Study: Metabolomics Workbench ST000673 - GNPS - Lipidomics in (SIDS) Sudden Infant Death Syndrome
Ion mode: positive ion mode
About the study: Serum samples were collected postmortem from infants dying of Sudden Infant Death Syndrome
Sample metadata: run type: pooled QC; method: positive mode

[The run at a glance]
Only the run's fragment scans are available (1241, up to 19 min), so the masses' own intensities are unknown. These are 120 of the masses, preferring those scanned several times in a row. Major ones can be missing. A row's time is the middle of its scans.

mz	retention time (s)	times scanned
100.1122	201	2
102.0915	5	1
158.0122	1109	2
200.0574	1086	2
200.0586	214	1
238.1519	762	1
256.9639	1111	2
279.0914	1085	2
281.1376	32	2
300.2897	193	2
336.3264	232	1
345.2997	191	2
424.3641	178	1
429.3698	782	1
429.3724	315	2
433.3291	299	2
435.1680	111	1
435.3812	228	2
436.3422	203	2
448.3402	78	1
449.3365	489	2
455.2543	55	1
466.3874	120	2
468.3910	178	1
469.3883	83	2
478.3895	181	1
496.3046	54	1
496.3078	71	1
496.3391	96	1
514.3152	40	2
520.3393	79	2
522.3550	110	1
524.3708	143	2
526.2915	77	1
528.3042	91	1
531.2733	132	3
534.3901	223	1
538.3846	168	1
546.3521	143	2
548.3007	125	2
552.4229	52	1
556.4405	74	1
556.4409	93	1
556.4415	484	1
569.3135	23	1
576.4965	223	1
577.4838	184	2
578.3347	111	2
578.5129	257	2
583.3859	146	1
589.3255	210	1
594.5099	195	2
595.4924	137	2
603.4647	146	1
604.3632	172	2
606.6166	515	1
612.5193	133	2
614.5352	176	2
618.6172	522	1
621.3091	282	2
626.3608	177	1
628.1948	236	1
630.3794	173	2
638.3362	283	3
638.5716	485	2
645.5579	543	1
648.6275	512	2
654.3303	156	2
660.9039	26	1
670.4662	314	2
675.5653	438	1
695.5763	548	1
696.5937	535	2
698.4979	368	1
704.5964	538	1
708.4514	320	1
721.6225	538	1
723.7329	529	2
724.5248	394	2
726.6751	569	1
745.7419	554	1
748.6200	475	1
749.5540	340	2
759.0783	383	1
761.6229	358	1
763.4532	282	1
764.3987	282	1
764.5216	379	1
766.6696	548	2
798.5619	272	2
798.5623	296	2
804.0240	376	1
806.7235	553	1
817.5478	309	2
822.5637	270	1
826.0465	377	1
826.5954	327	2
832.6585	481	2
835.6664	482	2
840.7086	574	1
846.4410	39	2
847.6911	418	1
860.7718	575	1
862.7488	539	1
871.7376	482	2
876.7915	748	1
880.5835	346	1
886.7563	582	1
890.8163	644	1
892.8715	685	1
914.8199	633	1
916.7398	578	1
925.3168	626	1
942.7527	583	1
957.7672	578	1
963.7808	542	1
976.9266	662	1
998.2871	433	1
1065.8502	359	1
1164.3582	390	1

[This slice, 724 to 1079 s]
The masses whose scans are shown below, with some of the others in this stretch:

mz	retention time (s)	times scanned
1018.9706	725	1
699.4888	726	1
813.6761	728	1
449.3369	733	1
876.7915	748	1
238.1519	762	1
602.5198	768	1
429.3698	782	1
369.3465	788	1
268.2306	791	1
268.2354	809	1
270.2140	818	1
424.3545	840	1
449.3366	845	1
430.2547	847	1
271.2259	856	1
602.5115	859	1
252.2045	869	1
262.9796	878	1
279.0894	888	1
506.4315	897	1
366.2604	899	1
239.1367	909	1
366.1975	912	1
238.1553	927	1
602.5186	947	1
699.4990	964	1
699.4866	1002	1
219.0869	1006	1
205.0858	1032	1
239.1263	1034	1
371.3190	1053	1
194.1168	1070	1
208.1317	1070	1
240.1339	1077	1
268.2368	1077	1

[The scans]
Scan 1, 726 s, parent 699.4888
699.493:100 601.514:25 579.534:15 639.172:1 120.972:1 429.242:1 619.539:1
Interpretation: Likely formula C37H73O8P ([M+Na]+, ion C37H73NaO8P+). Likely class: Glycerophospholipids. A better scan would help confirm this.
Assigned peaks: 699.493 C37H73NaO8P+ (precursor); 601.514 C37H70NaO4+; 579.534 C35H72NaO4+

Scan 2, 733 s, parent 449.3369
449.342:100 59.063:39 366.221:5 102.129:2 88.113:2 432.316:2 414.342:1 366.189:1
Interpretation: Fragments with one fitting formula: 102.129 C6H16N+, 88.113 C5H14N+.

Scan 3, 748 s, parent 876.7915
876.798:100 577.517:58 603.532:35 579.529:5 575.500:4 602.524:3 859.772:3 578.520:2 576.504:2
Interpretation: Ion formula probably C55H104NO6+.

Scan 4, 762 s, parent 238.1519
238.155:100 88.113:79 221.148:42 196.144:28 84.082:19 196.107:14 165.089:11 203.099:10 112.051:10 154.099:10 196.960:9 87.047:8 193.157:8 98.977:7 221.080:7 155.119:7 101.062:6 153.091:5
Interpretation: Fragments with one fitting formula: 88.113 C5H14N+.

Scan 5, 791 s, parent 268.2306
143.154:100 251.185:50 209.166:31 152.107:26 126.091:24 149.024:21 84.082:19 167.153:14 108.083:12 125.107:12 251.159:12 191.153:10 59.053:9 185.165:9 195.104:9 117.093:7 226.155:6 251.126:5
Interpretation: Not annotated.

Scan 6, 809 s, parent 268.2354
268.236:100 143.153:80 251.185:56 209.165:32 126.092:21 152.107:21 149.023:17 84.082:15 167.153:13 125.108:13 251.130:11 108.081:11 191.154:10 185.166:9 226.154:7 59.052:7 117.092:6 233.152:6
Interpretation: Fragments with one fitting formula: 143.153 C8H19N2+.

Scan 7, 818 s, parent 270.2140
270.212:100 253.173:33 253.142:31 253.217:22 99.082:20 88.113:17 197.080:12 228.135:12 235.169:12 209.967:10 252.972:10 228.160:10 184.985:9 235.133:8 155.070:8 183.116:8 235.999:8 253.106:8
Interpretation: No annotation.

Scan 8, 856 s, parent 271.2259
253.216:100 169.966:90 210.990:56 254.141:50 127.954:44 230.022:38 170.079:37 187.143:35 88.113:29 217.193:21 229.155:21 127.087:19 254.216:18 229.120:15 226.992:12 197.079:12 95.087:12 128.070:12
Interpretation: Precursor loses H2O to 253.216, 3 H2O to 217.193.

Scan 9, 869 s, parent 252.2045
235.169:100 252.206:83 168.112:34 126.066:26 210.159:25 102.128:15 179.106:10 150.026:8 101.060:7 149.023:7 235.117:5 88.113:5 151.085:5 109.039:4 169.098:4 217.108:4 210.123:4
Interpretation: Fragments with one fitting formula: 168.112 C8H14N3O+, 102.128 C6H16N+, 88.113 C5H14N+.

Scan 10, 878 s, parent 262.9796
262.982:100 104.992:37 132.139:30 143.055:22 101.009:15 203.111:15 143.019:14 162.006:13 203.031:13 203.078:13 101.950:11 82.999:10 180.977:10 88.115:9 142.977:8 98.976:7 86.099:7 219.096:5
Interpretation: Unknown.

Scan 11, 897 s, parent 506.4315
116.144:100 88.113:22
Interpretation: Fragments with one fitting formula: 116.144 C7H18N+. Tentative formulas, best first: C28H61NO4P+ 0.59; C30H56N3O3+ 0.29. The first would be C28H60NO4P as [M+H]+.

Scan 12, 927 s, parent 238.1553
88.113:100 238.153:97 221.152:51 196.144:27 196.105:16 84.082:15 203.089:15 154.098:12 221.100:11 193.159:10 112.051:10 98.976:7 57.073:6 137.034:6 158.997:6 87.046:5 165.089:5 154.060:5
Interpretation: Ion formula probably C12H20N3O2+. Another ion of the same compound would help confirm this.

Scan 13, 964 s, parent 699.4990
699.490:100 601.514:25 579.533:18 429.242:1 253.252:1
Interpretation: Tentative formulas, best first: C38H71N2O7S+ 0.12.

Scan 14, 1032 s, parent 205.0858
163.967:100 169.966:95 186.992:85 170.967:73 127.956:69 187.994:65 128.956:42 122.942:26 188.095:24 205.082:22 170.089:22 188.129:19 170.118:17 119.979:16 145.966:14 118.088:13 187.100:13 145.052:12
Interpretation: Ion formula probably C12H13O3+. This spectrum alone may not be enough to confirm it. Some main peaks are unassigned, so the spectrum may be mixed.

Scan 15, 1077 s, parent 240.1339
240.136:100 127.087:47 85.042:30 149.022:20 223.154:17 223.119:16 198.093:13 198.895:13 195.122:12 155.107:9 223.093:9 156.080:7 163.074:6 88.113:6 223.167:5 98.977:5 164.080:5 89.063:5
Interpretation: Fragments with one fitting formula: 127.087 C6H11N2O+, 88.113 C5H14N+.

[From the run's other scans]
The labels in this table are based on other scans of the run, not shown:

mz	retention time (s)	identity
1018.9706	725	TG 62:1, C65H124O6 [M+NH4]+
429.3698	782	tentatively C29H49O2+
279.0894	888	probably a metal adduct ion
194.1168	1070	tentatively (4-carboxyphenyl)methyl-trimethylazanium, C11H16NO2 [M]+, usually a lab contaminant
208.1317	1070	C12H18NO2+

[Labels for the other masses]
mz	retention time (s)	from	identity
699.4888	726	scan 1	probably C37H73O8P [M+Na]+
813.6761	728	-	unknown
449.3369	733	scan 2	unknown
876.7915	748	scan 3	perhaps an isotope peak of C55H104NO6+
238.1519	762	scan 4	unknown
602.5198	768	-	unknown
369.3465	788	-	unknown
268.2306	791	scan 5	unknown
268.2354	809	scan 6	unknown
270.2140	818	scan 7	unknown
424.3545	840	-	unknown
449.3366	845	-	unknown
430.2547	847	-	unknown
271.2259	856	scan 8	unknown
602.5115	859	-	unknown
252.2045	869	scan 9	unknown
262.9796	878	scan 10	unknown
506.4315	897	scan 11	unknown
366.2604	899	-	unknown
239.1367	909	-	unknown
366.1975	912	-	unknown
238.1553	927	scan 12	tentatively C12H20N3O2+
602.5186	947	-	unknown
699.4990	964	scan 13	unknown
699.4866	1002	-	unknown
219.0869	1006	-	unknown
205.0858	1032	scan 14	tentatively C12H13O3+ (the spectrum may be mixed)
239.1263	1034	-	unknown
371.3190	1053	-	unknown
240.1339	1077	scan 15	unknown
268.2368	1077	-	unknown